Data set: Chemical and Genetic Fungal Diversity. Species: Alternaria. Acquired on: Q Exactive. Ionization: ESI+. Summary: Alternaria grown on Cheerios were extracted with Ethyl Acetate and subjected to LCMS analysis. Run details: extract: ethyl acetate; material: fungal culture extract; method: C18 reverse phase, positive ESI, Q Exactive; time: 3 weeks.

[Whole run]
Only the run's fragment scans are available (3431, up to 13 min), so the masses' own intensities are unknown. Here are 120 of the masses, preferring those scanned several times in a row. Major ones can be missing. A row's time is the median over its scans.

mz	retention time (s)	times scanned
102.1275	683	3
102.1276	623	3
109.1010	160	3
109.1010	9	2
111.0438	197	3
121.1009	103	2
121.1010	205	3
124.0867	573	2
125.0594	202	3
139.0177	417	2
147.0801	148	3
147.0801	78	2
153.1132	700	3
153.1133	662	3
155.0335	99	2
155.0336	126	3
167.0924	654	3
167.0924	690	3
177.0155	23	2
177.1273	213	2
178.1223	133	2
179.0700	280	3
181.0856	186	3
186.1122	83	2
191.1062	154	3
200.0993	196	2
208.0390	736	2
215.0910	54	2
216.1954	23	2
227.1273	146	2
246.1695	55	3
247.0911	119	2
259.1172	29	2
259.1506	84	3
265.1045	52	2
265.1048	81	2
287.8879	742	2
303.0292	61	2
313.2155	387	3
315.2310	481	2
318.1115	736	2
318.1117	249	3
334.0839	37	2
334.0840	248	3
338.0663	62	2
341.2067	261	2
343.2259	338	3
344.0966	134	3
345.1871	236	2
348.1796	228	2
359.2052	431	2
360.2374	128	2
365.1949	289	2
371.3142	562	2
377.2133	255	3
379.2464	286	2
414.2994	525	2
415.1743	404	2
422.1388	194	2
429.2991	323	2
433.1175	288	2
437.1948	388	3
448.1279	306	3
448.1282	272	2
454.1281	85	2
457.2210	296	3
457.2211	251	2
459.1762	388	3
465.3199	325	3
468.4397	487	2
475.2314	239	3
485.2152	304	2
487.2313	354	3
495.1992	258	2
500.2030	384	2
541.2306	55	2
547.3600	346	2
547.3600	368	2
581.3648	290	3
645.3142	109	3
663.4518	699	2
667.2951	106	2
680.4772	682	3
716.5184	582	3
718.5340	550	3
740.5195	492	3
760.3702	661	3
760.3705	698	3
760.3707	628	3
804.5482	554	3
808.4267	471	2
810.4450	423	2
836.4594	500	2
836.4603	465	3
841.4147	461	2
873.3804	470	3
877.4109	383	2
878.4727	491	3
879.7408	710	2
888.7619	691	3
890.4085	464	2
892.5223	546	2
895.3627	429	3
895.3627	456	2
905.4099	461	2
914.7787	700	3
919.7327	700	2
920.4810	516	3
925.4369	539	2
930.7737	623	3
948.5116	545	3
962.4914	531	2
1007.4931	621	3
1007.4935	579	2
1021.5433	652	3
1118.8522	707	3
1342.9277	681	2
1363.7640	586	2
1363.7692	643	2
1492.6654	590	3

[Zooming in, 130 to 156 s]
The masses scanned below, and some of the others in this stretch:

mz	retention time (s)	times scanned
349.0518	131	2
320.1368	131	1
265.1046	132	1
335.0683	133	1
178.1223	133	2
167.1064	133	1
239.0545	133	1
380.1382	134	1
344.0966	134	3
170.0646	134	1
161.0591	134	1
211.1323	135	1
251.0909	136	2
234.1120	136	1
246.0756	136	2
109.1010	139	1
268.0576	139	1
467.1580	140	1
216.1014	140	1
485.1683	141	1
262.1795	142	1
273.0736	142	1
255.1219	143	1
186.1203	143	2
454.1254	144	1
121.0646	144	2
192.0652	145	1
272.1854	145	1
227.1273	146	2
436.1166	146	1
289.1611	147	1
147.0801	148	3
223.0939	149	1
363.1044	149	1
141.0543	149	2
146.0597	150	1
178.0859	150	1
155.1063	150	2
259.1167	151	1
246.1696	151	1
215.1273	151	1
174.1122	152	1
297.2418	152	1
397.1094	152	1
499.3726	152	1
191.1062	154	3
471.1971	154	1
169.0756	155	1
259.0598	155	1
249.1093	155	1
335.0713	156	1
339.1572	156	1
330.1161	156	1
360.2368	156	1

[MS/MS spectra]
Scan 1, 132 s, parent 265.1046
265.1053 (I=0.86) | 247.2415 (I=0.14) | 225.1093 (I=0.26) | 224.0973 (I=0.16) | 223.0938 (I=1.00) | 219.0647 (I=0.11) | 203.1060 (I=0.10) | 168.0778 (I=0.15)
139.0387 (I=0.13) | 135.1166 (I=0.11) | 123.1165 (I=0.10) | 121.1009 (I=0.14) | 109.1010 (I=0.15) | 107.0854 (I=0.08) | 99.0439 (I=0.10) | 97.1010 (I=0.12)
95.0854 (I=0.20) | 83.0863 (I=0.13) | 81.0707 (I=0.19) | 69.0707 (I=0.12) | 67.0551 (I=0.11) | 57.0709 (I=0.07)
Losses from the precursor: C2H2O to 223.0938. Low-mass fragments fit 139.0387 C7H7O3+, 135.1166 C10H15+, 123.1165 C9H15+, 109.1010 C8H13+, 107.0854 C8H11+, 99.0439 C5H7O2+, 97.1010 C7H13+, 95.0854 C7H11+. Ranked ion formulas (unconfirmed): C12H18NaO5+, score 0.09.

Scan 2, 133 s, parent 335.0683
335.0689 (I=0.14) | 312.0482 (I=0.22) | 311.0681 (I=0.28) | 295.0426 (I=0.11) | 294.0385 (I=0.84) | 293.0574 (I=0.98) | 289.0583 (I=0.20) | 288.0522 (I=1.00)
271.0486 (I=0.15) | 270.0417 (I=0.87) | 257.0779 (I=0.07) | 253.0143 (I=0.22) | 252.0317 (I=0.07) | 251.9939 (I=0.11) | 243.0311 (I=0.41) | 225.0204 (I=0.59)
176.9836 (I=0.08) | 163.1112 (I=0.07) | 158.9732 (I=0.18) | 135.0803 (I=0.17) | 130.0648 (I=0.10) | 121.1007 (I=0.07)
Losses from the precursor: C2H2O to 293.0574. Low-mass fragments fit 135.0803 C9H11O+, 130.0648 C9H8N+.

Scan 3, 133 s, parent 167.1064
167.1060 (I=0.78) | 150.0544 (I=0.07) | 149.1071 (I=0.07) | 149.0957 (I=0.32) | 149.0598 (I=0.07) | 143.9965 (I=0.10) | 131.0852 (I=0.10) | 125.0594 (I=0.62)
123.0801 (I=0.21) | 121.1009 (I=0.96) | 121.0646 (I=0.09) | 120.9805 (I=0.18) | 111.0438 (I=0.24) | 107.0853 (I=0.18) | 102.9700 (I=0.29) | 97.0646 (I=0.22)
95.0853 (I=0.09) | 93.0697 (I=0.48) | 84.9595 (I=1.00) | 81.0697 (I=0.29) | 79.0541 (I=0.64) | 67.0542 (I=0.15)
C10H15O2+; most likely C10H14O2 as [M+H]+. No structure assigned. Confidence 0.76.
Ranked candidates for C10H14O2 [M+H]+: Perillic acid, C=C(C)C1CC=C(C(=O)O)CC1 0.20; myrtenic acid, CC1(C)C2CC=C(C(=O)O)C1C2 0.06; other 0.74
Assigned peaks: 67.0542 = C5H7+; 79.0541 = C6H7+ (loss of C4H8O2); 81.0697 = C6H9+ (loss of C4H6O2); 93.0697 = C7H9+ (loss of C3H6O2); 95.0853 = C7H11+ (loss of C3H4O2); 97.0646 = C6H9O+ (loss of C4H6O); 107.0853 = C8H11+ (loss of C2H4O2); 111.0438 = C6H7O2+ (loss of C4H8); 121.0646 = C8H9O+ (loss of C2H6O); 123.0801 = C8H11O+ (loss of C2H4O); 125.0594 = C7H9O2+ (loss of C3H6); 131.0852 = C10H11+ (loss of 2 H2O); 149.0957 = C10H13O+ (loss of H2O); 167.1060 = precursor

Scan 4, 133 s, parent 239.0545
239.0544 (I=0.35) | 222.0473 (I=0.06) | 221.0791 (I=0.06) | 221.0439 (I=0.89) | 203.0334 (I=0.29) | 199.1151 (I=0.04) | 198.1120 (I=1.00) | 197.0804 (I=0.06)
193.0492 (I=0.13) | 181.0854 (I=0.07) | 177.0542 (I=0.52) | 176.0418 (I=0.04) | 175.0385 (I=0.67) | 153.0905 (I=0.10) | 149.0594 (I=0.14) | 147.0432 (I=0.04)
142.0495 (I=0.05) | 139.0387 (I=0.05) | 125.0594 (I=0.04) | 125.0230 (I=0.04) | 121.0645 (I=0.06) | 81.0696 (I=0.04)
C11H11O6+; most likely C11H10O6 as [M+H]+. No structure assigned. Confidence 0.82.
Assigned peaks: 121.0645 = C8H9O+; 125.0230 = C6H5O3+; 139.0387 = C7H7O3+; 149.0594 = C9H9O2+ (loss of C2H2O4); 175.0385 = C10H7O3+ (loss of CH2O2 + H2O); 177.0542 = C10H9O3+ (loss of CH2O3); 193.0492 = C10H9O4+ (loss of CH2O2); 203.0334 = C11H7O4+ (loss of 2 H2O); 221.0439 = C11H9O5+ (loss of H2O); 239.0544 = precursor

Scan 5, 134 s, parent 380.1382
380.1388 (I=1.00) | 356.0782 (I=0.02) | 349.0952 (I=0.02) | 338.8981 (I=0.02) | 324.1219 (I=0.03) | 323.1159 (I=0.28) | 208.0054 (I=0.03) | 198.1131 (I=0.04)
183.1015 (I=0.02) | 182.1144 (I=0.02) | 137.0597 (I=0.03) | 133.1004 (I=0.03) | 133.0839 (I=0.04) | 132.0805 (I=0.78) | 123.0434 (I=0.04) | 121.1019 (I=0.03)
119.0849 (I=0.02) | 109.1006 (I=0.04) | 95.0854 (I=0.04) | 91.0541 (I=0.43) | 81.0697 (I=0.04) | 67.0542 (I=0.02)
Tentatively Benzomalvin B, CN1C(=O)c2ccccc2-n2c(nc3ccccc3c2=O)C1=Cc1ccccc1 (C24H17N3O2, [M+H]+). Confidence 0.70. Class: Pyrimidodiazepines.
Ranked candidates for C24H17N3O2 [M+H]+: Benzomalvin B, CN1C(=O)c2ccccc2-n2c(nc3ccccc3c2=O)C1=Cc1ccccc1 0.70; other 0.30
Assigned peaks: 81.0697 = C6H9+; 91.0541 = C7H7+; 123.0434 = C7H7O2+; 132.0805 = C9H10N+; 380.1388 = precursor

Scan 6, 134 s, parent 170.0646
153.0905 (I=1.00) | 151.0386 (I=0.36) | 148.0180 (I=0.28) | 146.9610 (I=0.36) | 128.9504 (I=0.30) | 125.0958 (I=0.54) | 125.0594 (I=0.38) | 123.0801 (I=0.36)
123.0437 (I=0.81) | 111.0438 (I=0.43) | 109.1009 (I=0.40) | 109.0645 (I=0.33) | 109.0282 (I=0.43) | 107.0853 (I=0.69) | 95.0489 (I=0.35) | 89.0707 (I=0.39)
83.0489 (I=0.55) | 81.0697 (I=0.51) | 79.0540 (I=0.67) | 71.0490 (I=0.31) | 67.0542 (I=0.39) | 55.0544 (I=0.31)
Low-mass fragments fit 123.0801 C8H11O+, 109.0645 C7H9O+, 107.0853 C8H11+, 95.0489 C6H7O+, 83.0489 C5H7O+, 81.0697 C6H9+, 79.0540 C6H7+, 71.0490 C4H7O+, 67.0542 C5H7+, 55.0544 C4H7+.

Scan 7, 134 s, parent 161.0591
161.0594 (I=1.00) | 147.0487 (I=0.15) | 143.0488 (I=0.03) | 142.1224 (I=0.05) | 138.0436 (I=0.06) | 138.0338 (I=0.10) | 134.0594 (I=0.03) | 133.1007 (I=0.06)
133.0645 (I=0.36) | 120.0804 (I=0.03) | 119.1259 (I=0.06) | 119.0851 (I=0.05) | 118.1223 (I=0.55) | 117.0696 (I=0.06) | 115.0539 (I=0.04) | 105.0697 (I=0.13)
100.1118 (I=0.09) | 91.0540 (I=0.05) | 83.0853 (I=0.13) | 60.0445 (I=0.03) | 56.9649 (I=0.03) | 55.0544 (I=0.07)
The ion is C10H9O2+.

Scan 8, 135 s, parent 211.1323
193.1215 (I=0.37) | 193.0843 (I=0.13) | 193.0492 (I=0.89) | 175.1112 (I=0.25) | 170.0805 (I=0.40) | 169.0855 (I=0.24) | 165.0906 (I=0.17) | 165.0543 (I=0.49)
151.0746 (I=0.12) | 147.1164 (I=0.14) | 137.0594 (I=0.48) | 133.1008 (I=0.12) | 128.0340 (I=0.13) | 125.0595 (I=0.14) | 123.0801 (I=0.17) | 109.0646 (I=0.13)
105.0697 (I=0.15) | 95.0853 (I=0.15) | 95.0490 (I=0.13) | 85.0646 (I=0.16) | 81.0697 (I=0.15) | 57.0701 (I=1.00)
Losses from the precursor: H2O to 193.1215, 2 H2O to 175.1112, C3H6 to 169.0855, C2H6O to 165.0906. Low-mass fragments fit 147.1164 C11H15+, 133.1008 C10H13+, 125.0595 C7H9O2+, 123.0801 C8H11O+, 109.0646 C7H9O+, 105.0697 C8H9+, 95.0853 C7H11+, 95.0490 C6H7O+, 85.0646 C5H9O+, 81.0697 C6H9+, 57.0701 C4H9+.

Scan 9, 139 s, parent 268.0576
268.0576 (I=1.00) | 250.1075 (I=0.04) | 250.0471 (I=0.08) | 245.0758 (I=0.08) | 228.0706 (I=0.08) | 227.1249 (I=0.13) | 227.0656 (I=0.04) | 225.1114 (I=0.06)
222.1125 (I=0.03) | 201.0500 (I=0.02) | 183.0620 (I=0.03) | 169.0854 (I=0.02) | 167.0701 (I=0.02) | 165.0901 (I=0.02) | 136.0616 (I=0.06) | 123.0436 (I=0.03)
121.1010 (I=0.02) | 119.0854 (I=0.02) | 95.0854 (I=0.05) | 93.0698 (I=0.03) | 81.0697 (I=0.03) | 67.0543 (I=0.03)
Losses from the precursor: H2O to 250.0471. Low-mass fragments fit 136.0616 C5H6N5+, 123.0436 C7H7O2+, 93.0698 C7H9+, 81.0697 C6H9+, 67.0543 C5H7+.

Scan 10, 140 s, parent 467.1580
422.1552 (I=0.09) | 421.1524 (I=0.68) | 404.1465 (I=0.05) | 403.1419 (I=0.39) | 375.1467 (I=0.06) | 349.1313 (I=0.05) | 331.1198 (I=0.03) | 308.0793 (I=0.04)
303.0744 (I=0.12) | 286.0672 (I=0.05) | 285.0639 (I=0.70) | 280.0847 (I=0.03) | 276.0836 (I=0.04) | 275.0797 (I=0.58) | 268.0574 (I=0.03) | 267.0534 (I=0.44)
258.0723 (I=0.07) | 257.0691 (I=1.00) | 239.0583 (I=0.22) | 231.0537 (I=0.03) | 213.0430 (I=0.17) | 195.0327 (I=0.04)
Losses from the precursor: CH2O2 to 421.1524, CH2O2 + H2O to 403.1419. Ranked ion formulas (unconfirmed): C20H27N4O7S+, score 0.46.

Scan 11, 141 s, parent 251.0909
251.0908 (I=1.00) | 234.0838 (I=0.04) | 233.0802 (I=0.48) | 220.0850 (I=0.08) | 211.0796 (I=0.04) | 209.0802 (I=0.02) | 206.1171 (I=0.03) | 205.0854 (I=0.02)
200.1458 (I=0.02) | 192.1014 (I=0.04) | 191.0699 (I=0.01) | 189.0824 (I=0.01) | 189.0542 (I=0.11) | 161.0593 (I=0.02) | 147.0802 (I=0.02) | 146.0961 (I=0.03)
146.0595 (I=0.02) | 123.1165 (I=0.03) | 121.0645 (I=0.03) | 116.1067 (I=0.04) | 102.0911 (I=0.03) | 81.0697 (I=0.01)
Tentatively Citrinin, CC1=C2C(=COC(C)C2C)C(=O)C(C(=O)O)=C1O (C13H14O5, [M+H]+). Confidence 0.68.
Ranked candidates for C13H14O5 [M+H]+: Citrinin, CC1=C2C(=COC(C)C2C)C(=O)C(C(=O)O)=C1O 0.68; other 0.32
Assigned peaks: 121.0645 = C8H9O+; 189.0542 = C11H9O3+ (loss of C2H6O2); 205.0854 = C12H13O3+ (loss of CH2O2); 209.0802 = C11H13O4+ (loss of C2H2O); 233.0802 = C13H13O4+ (loss of H2O); 251.0908 = precursor

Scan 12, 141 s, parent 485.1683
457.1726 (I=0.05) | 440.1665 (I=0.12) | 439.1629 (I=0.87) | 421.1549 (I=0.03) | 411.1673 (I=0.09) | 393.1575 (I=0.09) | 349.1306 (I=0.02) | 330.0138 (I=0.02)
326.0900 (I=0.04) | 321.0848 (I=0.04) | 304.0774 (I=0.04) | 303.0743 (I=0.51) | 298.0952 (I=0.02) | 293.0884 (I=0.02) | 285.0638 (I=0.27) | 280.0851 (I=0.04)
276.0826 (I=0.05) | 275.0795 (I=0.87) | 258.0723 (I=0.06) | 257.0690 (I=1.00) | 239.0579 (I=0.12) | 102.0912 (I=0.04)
Losses from the precursor: CH2O2 to 439.1629. Ranked ion formulas (unconfirmed): C20H29N4O8S+, score 0.18.

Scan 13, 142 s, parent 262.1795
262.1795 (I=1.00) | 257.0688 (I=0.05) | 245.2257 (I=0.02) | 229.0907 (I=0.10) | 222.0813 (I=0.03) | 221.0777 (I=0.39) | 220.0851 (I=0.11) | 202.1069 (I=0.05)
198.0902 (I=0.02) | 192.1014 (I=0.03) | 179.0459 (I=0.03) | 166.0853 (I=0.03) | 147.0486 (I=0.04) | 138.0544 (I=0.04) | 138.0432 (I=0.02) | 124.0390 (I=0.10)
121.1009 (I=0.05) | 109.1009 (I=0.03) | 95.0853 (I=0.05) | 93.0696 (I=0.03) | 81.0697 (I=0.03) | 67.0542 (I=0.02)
Best ion formula, uncertain: C16H24NO2+. This scan alone may not settle the call.

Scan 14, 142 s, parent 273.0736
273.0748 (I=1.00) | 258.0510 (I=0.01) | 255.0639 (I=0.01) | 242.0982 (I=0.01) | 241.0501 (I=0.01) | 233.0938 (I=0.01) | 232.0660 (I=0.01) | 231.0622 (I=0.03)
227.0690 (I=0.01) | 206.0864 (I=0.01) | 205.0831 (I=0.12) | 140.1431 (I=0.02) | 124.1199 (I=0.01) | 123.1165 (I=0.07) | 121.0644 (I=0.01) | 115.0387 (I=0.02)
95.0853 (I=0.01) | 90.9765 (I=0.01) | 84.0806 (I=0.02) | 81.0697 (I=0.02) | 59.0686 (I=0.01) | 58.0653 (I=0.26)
Losses from the precursor: C2H2O to 231.0622. Low-mass fragments fit 115.0387 C5H7O3+, 84.0806 C5H10N+, 81.0697 C6H9+, 58.0653 C3H8N+.

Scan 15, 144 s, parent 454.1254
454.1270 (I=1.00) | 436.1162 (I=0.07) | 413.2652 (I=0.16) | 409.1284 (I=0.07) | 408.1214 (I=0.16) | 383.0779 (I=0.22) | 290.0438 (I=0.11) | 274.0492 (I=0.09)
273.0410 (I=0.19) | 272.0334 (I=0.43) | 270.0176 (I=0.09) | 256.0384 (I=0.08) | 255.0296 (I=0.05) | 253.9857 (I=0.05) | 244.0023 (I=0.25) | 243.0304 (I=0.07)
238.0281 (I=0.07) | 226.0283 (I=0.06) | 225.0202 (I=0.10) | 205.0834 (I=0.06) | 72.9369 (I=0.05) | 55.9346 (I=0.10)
Probably not a sample metabolite as such: iron adduct ion, FeC18H28N3O7+. Confidence 0.75.

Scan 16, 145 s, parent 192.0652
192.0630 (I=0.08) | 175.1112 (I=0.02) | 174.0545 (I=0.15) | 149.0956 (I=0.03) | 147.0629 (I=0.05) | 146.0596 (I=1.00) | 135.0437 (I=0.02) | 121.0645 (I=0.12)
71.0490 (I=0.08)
[M+H]+ of C10H9NO3, probably (2-oxo-2,3-dihydro-1H-indol-3-yl)acetic acid, O=C(O)CC1C(O)=Nc2ccccc21. Confidence 0.74. Class: Indoles and derivatives.
Ranked candidates for C10H9NO3 [M+H]+: (2-oxo-2,3-dihydro-1H-indol-3-yl)acetic acid, O=C(O)CC1C(O)=Nc2ccccc21 0.74; 4-hydroxy-1,2-dihydroquinoline-2-carboxylic acid, O=C(O)C1C=C(O)c2ccccc2N1 0.03; other 0.23
Assigned peaks: 71.0490 = C4H7O+; 121.0645 = C8H9O+ (loss of C2HNO2); 146.0596 = C9H8NO+ (loss of CH2O2); 174.0545 = C10H8NO2+ (loss of H2O); 192.0630 = precursor

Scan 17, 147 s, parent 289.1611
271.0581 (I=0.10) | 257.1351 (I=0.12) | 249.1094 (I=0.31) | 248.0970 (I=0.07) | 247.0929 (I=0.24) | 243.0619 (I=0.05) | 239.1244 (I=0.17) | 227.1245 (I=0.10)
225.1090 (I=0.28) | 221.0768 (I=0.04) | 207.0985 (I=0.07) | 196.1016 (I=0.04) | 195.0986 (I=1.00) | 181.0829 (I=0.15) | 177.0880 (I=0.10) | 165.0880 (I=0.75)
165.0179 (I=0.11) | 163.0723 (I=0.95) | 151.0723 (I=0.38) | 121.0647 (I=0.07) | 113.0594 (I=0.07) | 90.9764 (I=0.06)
C10H21N6O4+; most likely C10H20N6O4 as [M+H]+. No structure assigned.

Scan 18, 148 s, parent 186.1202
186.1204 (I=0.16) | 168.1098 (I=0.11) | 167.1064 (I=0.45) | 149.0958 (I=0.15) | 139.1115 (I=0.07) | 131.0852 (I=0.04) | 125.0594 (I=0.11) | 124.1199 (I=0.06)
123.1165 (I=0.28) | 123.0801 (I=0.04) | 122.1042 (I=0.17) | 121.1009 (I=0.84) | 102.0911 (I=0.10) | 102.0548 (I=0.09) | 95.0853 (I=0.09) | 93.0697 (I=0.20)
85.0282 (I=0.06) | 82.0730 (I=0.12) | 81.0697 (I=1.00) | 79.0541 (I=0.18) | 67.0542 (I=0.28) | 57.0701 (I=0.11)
C10H17O3+; most likely C10H16O3 as [M+H]+. No structure assigned. What was isolated is the M+1 isotope of that ion. Confidence 0.88.

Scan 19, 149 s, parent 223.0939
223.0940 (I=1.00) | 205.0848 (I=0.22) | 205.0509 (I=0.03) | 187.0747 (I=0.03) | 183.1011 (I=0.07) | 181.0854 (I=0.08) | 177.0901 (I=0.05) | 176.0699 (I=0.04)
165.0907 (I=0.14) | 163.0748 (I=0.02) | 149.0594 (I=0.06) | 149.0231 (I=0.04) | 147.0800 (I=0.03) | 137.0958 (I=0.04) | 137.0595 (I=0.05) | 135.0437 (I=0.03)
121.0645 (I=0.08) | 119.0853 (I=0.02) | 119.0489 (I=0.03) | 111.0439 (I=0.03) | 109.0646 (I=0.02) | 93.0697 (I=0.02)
The ion is C10H16NaO4+. This ion alone may not settle the call. Confidence 0.98.
Assigned peaks: 93.0697 = C7H9+; 109.0646 = C7H9O+; 111.0439 = C6H7O2+; 119.0489 = C8H7O+; 119.0853 = C9H11+; 121.0645 = C8H9O+; 135.0437 = C8H7O2+; 137.0595 = C8H9O2+; 137.0958 = C9H13O+ (loss of CH3NaO3); 147.0800 = C10H11O+; 149.0594 = C9H9O2+; 163.0748 = C10H11O2+; 165.0907 = C10H13O2+; 181.0854 = C10H13O3+; 183.1011 = C10H15O3+ (loss of HNaO); 223.0940 = precursor

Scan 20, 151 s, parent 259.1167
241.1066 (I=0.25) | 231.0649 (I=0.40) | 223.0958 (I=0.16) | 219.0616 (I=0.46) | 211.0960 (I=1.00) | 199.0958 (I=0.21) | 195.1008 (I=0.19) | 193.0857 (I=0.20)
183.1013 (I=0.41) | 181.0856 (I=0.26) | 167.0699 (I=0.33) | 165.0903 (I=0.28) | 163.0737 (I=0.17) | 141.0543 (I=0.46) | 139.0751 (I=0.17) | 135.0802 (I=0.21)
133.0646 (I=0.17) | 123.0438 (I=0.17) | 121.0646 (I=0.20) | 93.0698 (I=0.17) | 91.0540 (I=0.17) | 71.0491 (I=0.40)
C12H19O6+; most likely C12H18O6 as [M+H]+. No structure assigned. Confidence 0.84.
Assigned peaks: 71.0491 = C4H7O+; 91.0540 = C7H7+; 93.0698 = C7H9+; 121.0646 = C8H9O+; 123.0438 = C7H7O2+; 133.0646 = C9H9O+; 135.0802 = C9H11O+; 139.0751 = C8H11O2+; 141.0543 = C7H9O3+; 165.0903 = C10H13O2+ (loss of C2H6O4); 167.0699 = C9H11O3+ (loss of C3H8O3); 181.0856 = C10H13O3+ (loss of C2H6O3); 183.1013 = C10H15O3+ (loss of C2H4O3); 193.0857 = C11H13O3+; 195.1008 = C11H15O3+ (loss of CH2O2 + H2O); 199.0958 = C10H15O4+ (loss of C2H4O2); 211.0960 = C11H15O4+ (loss of CH4O2); 223.0958 = C12H15O4+ (loss of 2 H2O); 241.1066 = C12H17O5+ (loss of H2O)

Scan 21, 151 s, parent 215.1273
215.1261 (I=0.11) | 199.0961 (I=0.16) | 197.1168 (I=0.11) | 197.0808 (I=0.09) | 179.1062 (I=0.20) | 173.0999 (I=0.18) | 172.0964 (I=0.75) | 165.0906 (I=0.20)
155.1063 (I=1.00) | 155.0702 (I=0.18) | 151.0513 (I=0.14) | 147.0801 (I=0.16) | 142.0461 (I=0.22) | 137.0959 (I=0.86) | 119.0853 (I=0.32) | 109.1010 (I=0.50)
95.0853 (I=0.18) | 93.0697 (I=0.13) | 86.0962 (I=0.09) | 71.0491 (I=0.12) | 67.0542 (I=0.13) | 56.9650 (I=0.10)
C11H19O4+; most likely C11H18O4 as [M+H]+. No structure assigned. Confidence 0.81.
Assigned peaks: 67.0542 = C5H7+; 71.0491 = C4H7O+; 93.0697 = C7H9+; 95.0853 = C7H11+; 109.1010 = C8H13+; 119.0853 = C9H11+; 137.0959 = C9H13O+ (loss of C2H6O3); 147.0801 = C10H11O+; 155.0702 = C8H11O3+ (loss of C3H8O); 155.1063 = C9H15O2+ (loss of C2H4O2); 165.0906 = C10H13O2+; 179.1062 = C11H15O2+ (loss of 2 H2O); 197.1168 = C11H17O3+ (loss of H2O); 199.0961 = C10H15O4+ (loss of CH4); 215.1261 = precursor

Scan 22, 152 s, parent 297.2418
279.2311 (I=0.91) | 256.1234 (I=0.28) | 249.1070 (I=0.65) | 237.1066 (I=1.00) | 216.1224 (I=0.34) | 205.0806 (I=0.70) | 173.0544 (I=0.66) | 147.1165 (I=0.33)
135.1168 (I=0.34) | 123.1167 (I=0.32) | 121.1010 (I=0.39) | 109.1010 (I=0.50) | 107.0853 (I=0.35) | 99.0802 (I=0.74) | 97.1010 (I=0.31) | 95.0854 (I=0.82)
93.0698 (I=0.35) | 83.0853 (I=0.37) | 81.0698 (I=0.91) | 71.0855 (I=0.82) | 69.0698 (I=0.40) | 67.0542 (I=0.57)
The ion is C18H33O3+. Confidence 1.00.
Assigned peaks: 67.0542 = C5H7+; 69.0698 = C5H9+; 71.0855 = C5H11+; 81.0698 = C6H9+; 83.0853 = C6H11+; 93.0698 = C7H9+; 95.0854 = C7H11+; 97.1010 = C7H13+; 99.0802 = C6H11O+; 107.0853 = C8H11+; 109.1010 = C8H13+; 123.1167 = C9H15+; 135.1168 = C10H15+; 147.1165 = C11H15+; 279.2311 = C18H31O2+ (loss of H2O)

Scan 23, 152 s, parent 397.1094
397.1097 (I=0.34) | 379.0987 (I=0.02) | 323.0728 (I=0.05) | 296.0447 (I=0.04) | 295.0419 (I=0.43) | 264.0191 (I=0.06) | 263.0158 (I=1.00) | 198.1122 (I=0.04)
Best ion formula, uncertain: C16H22NaO10+. Confidence 0.51.
Assigned peaks: 263.0158 = C10H8NaO7+; 295.0419 = C11H12NaO8+; 323.0728 = C13H16NaO8+ (loss of C3H6O2); 397.1097 = precursor

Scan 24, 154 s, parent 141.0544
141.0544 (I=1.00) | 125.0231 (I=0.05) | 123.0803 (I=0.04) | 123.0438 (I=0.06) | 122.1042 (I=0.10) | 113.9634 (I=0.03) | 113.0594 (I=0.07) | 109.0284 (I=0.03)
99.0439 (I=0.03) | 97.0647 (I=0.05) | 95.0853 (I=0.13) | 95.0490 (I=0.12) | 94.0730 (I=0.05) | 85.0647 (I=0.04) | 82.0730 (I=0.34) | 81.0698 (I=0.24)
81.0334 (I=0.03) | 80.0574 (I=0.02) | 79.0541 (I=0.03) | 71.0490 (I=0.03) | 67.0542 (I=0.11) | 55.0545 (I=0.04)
C7H9O3+; most likely C7H8O3 as [M+H]+. No structure assigned. Confidence 0.76.
Assigned peaks: 55.0545 = C4H7+ (loss of C3H2O3); 67.0542 = C5H7+ (loss of C2H2O3); 71.0490 = C4H7O+ (loss of C3H2O2); 79.0541 = C6H7+ (loss of CH2O3); 81.0334 = C5H5O+ (loss of C2H4O2); 85.0647 = C5H9O+ (loss of C2O2); 95.0490 = C6H7O+ (loss of CH2O2); 97.0647 = C6H9O+ (loss of CO2); 99.0439 = C5H7O2+ (loss of C2H2O); 109.0284 = C6H5O2+ (loss of CH4O); 113.0594 = C6H9O2+ (loss of CO); 123.0438 = C7H7O2+ (loss of H2O); 125.0231 = C6H5O3+ (loss of CH4); 141.0544 = precursor

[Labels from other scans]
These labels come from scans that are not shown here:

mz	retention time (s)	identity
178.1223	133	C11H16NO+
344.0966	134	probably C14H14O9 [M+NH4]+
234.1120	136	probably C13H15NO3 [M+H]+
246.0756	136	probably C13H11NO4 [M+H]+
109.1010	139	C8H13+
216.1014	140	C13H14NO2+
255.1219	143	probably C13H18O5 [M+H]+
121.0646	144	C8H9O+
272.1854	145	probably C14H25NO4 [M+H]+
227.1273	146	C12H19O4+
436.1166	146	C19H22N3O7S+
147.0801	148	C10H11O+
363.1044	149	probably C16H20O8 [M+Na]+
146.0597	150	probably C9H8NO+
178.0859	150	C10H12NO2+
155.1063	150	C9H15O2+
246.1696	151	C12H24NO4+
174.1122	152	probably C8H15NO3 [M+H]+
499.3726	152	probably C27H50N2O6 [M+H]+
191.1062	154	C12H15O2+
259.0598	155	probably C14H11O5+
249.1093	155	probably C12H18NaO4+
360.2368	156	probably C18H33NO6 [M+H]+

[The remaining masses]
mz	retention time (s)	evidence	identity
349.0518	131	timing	probably [M+Na]+ of the molecule that gives 344.0966 (C14H14O9)
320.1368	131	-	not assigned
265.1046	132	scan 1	not assigned
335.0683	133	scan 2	not assigned
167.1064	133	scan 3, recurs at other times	probably C10H14O2 [M+H]+ (perhaps background, or a peak's tail)
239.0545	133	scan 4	probably C11H10O6 [M+H]+
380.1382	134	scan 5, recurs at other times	tentatively Benzomalvin B, C24H17N3O2 [M+H]+ (perhaps background, or a peak's tail)
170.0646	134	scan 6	not assigned
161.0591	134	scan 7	probably C10H9O2+
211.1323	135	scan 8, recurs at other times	not assigned (perhaps background, or a peak's tail)
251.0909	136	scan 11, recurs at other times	tentatively Citrinin, C13H14O5 [M+H]+ (perhaps background, or a peak's tail)
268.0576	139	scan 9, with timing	probably [M+Na]+ of the molecule that gives 246.0756 (C13H11NO4)
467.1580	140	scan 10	not assigned
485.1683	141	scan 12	not assigned
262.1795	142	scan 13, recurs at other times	tentatively C16H24NO2+ (perhaps background, or a peak's tail)
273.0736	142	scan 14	not assigned
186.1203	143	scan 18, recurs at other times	perhaps an isotope peak of C10H17O3+ (perhaps background, or a peak's tail)
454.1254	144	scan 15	probably an iron adduct ion
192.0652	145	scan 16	likely (2-oxo-2,3-dihydro-1H-indol-3-yl)acetic acid, C10H9NO3 [M+H]+
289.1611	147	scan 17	probably C10H20N6O4 [M+H]+
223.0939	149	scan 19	probably C10H16NaO4+
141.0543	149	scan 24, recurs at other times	probably C7H8O3 [M+H]+ (perhaps background, or a peak's tail)
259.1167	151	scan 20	probably C12H18O6 [M+H]+
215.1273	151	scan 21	probably C11H18O4 [M+H]+
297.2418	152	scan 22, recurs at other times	C18H33O3+ (perhaps background, or a peak's tail)
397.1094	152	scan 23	tentatively C16H22NaO10+
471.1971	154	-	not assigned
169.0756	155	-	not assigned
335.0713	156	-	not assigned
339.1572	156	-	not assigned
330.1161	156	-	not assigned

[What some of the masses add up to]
- At 134 s, 2 masses probably come from one molecule, C14H14O9: 344.0966 [M+NH4]+ and 349.0518 [M+Na]+.
- At 136 s, 2 masses probably come from one molecule, C13H11NO4: 246.0756 [M+H]+ and 268.0576 [M+Na]+.